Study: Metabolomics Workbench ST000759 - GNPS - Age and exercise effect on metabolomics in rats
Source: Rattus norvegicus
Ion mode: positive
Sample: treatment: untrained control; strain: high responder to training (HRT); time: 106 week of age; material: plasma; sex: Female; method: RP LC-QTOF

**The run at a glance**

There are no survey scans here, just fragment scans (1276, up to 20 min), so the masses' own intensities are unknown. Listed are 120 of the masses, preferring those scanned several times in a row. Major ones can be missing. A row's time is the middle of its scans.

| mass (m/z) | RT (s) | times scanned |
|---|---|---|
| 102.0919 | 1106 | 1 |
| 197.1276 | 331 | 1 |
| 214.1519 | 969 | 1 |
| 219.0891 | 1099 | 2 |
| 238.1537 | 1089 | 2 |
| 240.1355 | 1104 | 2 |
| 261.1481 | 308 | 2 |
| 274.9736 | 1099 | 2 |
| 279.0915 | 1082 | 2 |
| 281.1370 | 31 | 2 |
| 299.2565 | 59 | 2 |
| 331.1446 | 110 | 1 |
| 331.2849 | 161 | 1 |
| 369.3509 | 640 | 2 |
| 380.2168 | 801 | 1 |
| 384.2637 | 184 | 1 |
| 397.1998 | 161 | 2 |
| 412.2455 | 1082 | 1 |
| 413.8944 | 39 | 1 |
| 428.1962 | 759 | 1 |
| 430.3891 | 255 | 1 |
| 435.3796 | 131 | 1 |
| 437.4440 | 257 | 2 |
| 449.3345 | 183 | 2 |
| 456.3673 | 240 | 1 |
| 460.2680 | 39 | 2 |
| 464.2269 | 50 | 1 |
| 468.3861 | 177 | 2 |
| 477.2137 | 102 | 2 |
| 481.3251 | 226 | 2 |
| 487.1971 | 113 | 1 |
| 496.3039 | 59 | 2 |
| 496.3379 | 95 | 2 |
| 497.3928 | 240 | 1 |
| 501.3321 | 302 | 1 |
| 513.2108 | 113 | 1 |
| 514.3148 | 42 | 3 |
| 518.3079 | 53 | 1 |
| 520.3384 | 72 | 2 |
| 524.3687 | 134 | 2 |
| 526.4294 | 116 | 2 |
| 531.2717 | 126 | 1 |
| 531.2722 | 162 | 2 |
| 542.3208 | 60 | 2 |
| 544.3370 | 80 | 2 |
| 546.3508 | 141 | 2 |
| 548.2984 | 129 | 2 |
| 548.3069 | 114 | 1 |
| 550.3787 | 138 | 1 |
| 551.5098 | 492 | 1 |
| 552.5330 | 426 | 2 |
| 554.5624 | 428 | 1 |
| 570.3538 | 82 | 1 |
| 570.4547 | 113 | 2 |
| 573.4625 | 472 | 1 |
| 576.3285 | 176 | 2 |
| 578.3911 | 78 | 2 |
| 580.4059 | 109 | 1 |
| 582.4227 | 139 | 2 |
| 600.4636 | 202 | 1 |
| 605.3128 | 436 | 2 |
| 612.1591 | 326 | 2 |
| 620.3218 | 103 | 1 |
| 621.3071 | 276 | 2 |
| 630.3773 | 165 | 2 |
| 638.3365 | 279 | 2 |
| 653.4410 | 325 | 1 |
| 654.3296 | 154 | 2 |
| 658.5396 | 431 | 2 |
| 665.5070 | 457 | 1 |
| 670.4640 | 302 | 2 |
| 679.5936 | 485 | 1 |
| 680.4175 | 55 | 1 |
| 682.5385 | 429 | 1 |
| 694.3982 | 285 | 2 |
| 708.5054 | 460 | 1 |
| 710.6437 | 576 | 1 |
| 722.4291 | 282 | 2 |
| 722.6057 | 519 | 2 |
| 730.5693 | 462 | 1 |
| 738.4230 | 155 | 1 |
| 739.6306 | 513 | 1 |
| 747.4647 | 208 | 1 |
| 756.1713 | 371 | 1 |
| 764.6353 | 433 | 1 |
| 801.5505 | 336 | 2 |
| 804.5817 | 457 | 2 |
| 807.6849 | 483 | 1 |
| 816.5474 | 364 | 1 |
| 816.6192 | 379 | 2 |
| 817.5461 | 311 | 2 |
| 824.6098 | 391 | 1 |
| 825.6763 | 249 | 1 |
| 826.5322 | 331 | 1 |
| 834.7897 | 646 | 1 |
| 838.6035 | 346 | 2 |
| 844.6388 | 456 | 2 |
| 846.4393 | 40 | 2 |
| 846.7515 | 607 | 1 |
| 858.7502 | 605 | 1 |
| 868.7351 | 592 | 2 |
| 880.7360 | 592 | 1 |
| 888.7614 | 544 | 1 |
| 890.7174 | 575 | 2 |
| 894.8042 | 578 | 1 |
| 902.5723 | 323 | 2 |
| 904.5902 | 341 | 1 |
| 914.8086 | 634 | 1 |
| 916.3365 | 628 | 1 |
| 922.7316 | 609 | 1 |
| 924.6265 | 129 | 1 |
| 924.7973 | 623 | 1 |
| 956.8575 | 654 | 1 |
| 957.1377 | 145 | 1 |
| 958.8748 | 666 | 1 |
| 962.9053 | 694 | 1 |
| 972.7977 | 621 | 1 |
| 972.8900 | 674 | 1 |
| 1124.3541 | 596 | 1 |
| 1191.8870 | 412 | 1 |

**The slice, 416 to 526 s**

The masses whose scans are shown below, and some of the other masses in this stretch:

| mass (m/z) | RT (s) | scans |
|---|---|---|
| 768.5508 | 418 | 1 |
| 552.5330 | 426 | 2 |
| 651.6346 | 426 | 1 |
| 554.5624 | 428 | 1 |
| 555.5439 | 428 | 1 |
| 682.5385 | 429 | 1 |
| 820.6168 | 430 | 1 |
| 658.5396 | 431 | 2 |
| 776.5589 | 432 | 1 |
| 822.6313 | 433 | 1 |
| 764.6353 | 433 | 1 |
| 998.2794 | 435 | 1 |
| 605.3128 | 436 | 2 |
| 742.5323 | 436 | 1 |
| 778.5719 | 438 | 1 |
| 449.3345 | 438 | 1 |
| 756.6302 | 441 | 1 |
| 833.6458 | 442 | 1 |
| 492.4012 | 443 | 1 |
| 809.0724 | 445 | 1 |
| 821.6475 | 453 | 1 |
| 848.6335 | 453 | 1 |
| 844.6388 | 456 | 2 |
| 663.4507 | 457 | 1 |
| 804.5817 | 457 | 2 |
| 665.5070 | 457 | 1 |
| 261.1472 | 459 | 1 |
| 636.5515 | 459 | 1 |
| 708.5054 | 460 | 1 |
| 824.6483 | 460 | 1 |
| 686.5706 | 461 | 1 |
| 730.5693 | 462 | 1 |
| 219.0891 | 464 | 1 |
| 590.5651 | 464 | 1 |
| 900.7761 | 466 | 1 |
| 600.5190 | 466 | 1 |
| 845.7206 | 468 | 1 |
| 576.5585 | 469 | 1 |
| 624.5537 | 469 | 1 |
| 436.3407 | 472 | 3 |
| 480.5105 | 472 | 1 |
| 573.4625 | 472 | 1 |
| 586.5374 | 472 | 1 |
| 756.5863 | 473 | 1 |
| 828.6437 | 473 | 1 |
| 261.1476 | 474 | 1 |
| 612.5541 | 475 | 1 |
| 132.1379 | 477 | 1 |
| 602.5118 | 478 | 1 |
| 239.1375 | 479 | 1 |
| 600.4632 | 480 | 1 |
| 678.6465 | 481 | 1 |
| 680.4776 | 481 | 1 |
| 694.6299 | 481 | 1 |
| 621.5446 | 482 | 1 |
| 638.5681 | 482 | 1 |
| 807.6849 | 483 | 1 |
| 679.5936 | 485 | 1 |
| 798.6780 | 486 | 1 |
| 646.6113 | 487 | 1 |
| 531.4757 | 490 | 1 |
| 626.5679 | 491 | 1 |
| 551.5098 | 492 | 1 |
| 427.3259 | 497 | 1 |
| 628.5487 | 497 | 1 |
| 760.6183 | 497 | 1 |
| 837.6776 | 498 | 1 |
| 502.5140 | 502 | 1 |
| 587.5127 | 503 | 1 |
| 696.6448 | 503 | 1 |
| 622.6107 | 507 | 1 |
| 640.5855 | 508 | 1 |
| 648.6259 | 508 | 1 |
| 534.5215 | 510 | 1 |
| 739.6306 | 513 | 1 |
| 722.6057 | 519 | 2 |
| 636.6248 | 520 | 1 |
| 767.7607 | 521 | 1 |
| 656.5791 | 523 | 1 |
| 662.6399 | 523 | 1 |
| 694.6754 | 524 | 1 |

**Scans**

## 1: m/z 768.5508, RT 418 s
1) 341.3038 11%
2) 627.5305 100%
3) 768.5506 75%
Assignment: Ion formula C43H79NO8P+; adduct and structure open.

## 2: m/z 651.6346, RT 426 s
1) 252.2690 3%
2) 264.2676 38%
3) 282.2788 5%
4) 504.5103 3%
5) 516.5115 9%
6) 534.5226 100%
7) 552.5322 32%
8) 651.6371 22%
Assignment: Assigned ions: 534.5226 C35H68NO2+, 282.2788 C18H36NO+, 264.2676 C18H34N+. Lipid Cer 41:2;O2 (C41H79NO3, [M+NH4]+); chains and positions are not fixed.

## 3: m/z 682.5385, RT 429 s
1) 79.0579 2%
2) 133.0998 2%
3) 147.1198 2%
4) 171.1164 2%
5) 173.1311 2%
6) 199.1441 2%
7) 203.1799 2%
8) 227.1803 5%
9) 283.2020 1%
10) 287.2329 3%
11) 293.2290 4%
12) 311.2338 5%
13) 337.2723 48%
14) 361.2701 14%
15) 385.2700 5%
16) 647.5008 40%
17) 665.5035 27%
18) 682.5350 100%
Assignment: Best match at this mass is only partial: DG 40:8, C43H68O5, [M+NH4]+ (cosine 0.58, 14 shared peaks).

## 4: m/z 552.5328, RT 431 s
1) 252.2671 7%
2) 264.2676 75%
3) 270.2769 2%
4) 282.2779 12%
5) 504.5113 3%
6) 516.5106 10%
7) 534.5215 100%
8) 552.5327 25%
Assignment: Fragment formulas: 282.2779 C18H36NO+, 264.2676 C18H34N+. ceramide; Cer 18:1;O2/17:0; C35H69NO3; [M+H]+. Double-bond positions are not determined.

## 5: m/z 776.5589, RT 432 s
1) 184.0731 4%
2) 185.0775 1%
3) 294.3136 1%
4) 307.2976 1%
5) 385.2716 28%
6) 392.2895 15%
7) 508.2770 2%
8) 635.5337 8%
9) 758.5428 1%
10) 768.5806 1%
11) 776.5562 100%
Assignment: Peaks explained: 385.2716 C18H42O6P+, 184.0731 C5H15NO4P+. Ion formula C45H79NO7P+; adduct and structure open. Class: Glycerophospholipids.

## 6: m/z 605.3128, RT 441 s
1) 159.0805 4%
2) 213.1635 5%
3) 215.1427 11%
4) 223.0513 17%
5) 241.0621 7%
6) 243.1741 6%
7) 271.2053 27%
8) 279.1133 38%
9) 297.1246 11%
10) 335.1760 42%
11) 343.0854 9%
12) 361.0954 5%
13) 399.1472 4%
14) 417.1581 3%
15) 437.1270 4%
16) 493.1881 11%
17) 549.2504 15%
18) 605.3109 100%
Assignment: Fragments: 271.2053 C19H27O+, 223.0513 C11H12O3P+, 215.1427 C15H19O+. C33H50O6P2, [M+H]+: Bis (2,4-di-tert-butylphenyl) pentaerythritol diphosphite or an isomer (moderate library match). O(c1ccc(C(C)(C)C)cc1C(C)(C)C)P1OCC2(COP(Oc3ccc(C(C)(C)C)cc3C(C)(C)C)OC2)CO1

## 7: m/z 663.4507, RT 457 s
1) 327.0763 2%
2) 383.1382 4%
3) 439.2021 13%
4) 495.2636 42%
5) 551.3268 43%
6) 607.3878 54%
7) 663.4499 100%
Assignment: Assigned product ions: 551.3268 C34H48O4P+, 495.2636 C30H40O4P+. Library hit: Tris(2,4-di-tert-butylphenyl)phosphate; C42H63O4P; [M+H]+; CC(C)(C)c1ccc(OP(=O)(Oc2ccc(C(C)(C)C)cc2C(C)(C)C)Oc2ccc(C(C)(C)C)cc2C(C)(C)C)c(C(C)(C)C)c1.

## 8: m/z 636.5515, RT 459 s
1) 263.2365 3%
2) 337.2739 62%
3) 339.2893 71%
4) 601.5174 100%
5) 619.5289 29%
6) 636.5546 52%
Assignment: Fragments: 601.5174 C39H69O4+, 339.2893 C21H39O3+. DG 18:1_18:2, C39H70O5, [M+NH4]+; diacylglycerol by its class-specific fragments. Double-bond positions are not determined.

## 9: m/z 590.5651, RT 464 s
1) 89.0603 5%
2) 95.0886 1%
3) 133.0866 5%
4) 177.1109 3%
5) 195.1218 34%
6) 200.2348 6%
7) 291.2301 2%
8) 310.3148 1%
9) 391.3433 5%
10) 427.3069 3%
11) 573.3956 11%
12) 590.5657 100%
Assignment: Low-mass fragments fit 133.0866 C6H13O3+, 89.0603 C4H9O2+.

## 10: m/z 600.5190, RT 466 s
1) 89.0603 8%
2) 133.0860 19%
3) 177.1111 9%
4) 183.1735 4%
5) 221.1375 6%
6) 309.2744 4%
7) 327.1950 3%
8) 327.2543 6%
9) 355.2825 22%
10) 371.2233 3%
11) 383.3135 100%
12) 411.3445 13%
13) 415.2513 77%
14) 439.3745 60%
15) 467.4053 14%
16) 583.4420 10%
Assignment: Peaks explained: 355.2825 C21H39O4+, 327.2543 C19H35O4+. triacylglycerol; TG 32:0; C35H66O6; [M+NH4]+.

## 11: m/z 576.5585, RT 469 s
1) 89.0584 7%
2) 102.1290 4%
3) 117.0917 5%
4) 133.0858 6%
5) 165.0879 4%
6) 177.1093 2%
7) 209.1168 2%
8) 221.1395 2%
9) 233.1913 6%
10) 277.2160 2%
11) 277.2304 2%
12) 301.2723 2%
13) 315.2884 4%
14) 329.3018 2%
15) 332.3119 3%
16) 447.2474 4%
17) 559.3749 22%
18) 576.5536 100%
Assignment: Low-mass fragments fit 117.0917 C6H13O2+.

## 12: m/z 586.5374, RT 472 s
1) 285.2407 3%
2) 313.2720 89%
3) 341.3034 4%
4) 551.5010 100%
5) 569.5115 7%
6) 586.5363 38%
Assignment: Assigned product ions: 569.5115 C35H69O5+, 551.5010 C35H67O4+. DG 16:0_16:0, C35H68O5, [M+NH4]+; diacylglycerol by its class-specific fragments.

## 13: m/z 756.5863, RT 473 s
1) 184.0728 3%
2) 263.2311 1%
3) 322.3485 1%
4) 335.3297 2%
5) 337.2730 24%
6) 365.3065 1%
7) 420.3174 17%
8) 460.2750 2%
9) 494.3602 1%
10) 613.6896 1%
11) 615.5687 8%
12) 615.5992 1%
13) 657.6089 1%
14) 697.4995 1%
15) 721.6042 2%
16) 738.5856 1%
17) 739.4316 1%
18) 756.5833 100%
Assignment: Losses from the precursor: C2H8NO4P to 615.5687. Ranked ion formulas (unconfirmed): C43H83NO7P+, score 0.75. Top candidate: [M+H]+ of C43H82NO7P. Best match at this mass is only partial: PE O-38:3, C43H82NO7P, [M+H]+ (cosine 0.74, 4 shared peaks).

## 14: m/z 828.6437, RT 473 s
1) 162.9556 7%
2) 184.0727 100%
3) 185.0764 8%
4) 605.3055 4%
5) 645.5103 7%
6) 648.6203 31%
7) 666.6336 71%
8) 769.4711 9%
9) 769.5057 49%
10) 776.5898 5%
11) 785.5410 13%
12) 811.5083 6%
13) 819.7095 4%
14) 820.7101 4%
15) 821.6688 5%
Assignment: Best ion formula, uncertain: C47H91NO8P+.

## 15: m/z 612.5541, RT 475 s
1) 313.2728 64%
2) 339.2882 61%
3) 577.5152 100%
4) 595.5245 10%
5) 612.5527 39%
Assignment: Fragment formulas: 339.2882 C21H39O3+, 313.2728 C19H37O3+. Lipid: DG 16:0_18:1 (C37H70O5, [M+NH4]+).

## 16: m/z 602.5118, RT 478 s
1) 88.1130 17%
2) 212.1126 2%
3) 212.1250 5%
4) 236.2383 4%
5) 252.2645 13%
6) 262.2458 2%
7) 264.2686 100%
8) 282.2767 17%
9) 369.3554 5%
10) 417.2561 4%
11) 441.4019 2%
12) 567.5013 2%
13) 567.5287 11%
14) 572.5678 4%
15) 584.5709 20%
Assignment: Fragment formulas: 264.2686 C18H34N+, 236.2383 C16H30N+, 88.1130 C5H14N+. Likely the lipid Cer 38:5;O3 (C38H67NO4, [M+H]+).

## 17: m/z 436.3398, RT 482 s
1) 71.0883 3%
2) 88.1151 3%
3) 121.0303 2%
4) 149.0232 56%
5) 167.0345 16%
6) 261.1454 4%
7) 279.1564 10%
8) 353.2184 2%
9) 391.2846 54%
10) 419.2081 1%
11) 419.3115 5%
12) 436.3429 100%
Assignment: Fragment formulas: 391.2846 C24H39O4+, 167.0345 C8H7O4+, 149.0232 C8H5O3+. C26H46NO4+; most likely C26H42O4 as [M+NH4]+. No structure assigned. Class: Benzene and substituted derivatives.

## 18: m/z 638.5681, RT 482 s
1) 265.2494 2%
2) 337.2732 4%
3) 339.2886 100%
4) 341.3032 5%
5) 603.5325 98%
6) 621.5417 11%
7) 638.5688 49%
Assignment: Fragments: 603.5325 C39H71O4+, 339.2886 C21H39O3+, 337.2732 C21H37O3+. [M+NH4]+ of DG 18:1_18:1, C39H72O5 (rule-based lipid annotation).

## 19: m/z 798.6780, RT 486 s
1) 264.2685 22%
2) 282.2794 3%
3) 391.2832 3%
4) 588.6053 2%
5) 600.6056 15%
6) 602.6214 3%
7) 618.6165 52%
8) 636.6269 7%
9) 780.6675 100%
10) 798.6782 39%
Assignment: Fragment formulas: 780.6675 C47H90NO7+, 618.6165 C41H80NO2+, 264.2685 C18H34N+. C47H92NO8+; most likely C47H91NO8 as [M+H]+. No structure assigned. Class: Sphingolipids.

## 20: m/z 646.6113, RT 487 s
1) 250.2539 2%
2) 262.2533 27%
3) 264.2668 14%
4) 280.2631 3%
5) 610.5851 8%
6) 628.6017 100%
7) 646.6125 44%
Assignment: Fragment formulas: 628.6017 C42H78NO2+, 262.2533 C18H32N+. C42H80NO3+; most likely C42H79NO3 as [M+H]+. No structure assigned.

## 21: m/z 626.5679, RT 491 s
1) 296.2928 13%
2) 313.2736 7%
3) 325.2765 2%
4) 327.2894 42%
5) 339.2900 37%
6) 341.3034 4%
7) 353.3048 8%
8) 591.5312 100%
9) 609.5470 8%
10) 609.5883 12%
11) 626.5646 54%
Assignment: Peaks explained: 353.3048 C22H41O3+, 339.2900 C21H39O3+, 327.2894 C20H39O3+. [M+NH4]+ of DG 17:0_18:1, C38H72O5 (rule-based lipid annotation). Double-bond positions are not determined.

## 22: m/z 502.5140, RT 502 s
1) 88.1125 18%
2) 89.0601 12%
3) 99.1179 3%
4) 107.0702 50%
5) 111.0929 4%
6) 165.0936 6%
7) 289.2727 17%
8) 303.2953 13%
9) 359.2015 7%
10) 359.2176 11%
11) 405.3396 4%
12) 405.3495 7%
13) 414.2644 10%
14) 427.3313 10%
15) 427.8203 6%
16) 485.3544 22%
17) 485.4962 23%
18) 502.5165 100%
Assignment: Low-mass fragments fit 107.0702 C4H11O3+, 89.0601 C4H9O2+, 88.1125 C5H14N+.

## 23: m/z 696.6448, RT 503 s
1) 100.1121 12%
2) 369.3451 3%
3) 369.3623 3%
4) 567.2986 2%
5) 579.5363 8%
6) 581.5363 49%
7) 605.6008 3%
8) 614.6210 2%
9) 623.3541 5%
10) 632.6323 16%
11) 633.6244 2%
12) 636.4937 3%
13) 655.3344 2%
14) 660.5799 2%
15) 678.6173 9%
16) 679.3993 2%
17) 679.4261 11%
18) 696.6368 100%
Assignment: Losses from the precursor: CH2O2 + H2O to 632.6323. Low-mass fragments fit 100.1121 C6H14N+. Ranked ion formulas (unconfirmed): C43H86NO5+, score 0.42.

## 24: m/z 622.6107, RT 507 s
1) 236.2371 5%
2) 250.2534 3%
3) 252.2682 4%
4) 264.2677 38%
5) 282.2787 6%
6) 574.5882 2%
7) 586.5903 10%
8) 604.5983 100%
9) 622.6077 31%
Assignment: Assigned ions: 586.5903 C40H76NO+, 282.2787 C18H36NO+, 264.2677 C18H34N+, 236.2371 C16H30N+. The fragments point to ceramide: Cer 18:1;O2/22:0, C40H79NO3, [M+H]+. Double-bond positions are not determined.

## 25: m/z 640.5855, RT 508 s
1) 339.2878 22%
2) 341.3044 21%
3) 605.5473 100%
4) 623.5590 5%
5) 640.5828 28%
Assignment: Peaks explained: 623.5590 C39H75O5+, 341.3044 C21H41O3+, 339.2878 C21H39O3+. Fragments are those of a diacylglycerol. Mass fits DG 18:0_18:1, C39H74O5, as [M+NH4]+.

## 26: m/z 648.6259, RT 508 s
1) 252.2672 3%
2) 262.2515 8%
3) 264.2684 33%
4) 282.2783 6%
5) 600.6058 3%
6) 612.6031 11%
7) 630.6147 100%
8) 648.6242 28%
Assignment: Assigned product ions: 282.2783 C18H36NO+, 264.2684 C18H34N+. Lipid: Cer 18:1;O2/24:1 (C42H81NO3, [M+H]+). Double-bond positions are not determined.

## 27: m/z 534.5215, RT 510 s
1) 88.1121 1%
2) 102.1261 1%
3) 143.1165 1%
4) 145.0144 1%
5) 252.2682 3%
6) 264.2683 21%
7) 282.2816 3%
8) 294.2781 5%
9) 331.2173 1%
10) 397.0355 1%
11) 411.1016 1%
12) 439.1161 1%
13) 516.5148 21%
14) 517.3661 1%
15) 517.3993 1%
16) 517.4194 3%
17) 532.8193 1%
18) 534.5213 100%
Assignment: Fragments: 516.5148 C35H66NO+, 264.2683 C18H34N+. ceramide; Cer 18:1;O2/17:0; C35H69NO3; [M+H-H2O]+. Double-bond positions are not determined.

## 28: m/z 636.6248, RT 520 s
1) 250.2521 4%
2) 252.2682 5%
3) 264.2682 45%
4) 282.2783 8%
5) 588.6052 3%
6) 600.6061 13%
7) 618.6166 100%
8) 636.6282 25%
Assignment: Fragments: 618.6166 C41H80NO2+, 600.6061 C41H78NO+, 282.2783 C18H36NO+, 264.2682 C18H34N+, 252.2682 C17H34N+. Level 3: Cer 18:1;O2/23:0 | C41H81NO3 | [M+H]+. Double-bond positions are not determined.

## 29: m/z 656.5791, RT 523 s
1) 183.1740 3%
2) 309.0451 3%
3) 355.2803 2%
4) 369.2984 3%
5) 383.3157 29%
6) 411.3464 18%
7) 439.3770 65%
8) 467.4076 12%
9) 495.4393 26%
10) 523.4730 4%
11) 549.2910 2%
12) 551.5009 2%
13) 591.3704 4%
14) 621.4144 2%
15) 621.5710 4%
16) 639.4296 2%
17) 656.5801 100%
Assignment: Assigned ions: 439.3770 C27H51O4+, 383.3157 C23H43O4+. Lipid: TG 36:0 (C39H74O6, [M+NH4]+). Sum composition; the individual chains are not resolved.

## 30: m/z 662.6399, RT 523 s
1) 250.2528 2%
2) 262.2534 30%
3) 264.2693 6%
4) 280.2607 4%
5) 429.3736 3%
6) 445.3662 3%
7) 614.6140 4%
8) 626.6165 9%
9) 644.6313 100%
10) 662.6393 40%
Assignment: C43H84NO3+; most likely C43H83NO3 as [M+H]+. No structure assigned.

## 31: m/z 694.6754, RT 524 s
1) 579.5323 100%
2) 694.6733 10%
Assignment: Reads as inorganic or metal-containing ion. This scan alone may not settle the call.

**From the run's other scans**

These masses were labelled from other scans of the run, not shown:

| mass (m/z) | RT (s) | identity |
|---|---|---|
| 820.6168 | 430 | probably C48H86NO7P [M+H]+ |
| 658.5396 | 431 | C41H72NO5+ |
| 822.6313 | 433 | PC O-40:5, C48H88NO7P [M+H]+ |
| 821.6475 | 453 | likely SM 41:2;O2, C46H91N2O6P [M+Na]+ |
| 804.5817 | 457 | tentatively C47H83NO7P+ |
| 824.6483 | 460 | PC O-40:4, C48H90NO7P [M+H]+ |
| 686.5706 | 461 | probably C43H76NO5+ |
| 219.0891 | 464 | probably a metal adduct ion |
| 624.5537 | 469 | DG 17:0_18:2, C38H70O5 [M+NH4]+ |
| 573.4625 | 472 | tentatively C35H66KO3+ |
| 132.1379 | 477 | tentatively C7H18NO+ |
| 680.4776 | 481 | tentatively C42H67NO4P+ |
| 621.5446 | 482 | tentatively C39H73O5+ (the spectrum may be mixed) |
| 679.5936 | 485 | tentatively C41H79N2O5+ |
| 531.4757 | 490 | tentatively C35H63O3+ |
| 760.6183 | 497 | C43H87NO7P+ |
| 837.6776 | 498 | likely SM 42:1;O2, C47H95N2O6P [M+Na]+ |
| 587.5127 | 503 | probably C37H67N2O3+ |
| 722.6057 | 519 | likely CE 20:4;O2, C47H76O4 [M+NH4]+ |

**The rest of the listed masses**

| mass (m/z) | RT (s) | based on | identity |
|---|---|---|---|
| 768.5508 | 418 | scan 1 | probably C43H79NO8P+ |
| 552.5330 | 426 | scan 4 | Cer 18:1;O2/17:0, C35H69NO3 [M+H]+ |
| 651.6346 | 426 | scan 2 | Cer 41:2;O2, C41H79NO3 [M+NH4]+ |
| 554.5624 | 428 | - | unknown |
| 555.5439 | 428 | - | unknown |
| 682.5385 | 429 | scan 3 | unknown |
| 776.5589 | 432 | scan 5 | C45H79NO7P+ |
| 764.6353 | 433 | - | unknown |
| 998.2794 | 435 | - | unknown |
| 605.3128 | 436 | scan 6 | tentatively Bis (2,4-di-tert-butylphenyl) pentaerythritol diphosphite or an isomer, C33H50O6P2 [M+H]+, usually a lab contaminant |
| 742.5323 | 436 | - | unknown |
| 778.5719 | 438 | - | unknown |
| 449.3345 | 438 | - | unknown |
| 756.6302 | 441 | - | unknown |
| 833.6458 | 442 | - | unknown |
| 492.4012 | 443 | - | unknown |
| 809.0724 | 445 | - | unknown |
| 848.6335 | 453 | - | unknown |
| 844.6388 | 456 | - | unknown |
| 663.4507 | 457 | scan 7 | putatively Tris(2,4-di-tert-butylphenyl)phosphate, C42H63O4P [M+H]+, usually a lab contaminant |
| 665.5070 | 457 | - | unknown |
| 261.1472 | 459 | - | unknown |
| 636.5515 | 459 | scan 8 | DG 18:1_18:2, C39H70O5 [M+NH4]+ |
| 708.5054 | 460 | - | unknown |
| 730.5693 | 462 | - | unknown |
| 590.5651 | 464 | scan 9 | unknown |
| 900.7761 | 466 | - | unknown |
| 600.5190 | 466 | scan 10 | TG 32:0, C35H66O6 [M+NH4]+ |
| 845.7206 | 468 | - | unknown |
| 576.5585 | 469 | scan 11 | unknown |
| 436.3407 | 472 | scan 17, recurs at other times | probably C26H42O4 [M+NH4]+ (perhaps background, or a peak's tail) |
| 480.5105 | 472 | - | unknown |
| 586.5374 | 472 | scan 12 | DG 16:0_16:0, C35H68O5 [M+NH4]+ |
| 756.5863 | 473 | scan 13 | unknown |
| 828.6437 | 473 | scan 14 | tentatively C47H91NO8P+ |
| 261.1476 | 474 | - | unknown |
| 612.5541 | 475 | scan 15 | DG 16:0_18:1, C37H70O5 [M+NH4]+ |
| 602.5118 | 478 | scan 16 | likely Cer 38:5;O3, C38H67NO4 [M+H]+ |
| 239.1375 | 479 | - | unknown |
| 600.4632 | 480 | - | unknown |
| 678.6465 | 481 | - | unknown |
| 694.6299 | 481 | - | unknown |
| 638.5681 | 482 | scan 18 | DG 18:1_18:1, C39H72O5 [M+NH4]+ |
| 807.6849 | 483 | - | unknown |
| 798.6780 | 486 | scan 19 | probably C47H91NO8 [M+H]+ |
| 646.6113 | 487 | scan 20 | probably C42H79NO3 [M+H]+ |
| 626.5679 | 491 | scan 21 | DG 17:0_18:1, C38H72O5 [M+NH4]+ |
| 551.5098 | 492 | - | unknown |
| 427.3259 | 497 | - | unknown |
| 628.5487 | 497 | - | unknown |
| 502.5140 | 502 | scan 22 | unknown |
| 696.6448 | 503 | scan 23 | unknown |
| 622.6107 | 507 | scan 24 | Cer 18:1;O2/22:0, C40H79NO3 [M+H]+ |
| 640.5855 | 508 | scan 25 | DG 18:0_18:1, C39H74O5 [M+NH4]+ |
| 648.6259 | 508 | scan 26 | Cer 18:1;O2/24:1, C42H81NO3 [M+H]+ |
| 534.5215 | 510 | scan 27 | Cer 18:1;O2/17:0, C35H69NO3 [M+H-H2O]+ |
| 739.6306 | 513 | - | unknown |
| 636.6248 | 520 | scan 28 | Cer 18:1;O2/23:0, C41H81NO3 [M+H]+ |
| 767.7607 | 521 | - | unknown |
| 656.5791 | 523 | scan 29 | TG 36:0, C39H74O6 [M+NH4]+ |
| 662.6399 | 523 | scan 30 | probably C43H83NO3 [M+H]+ |
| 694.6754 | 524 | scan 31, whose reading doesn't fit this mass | unknown |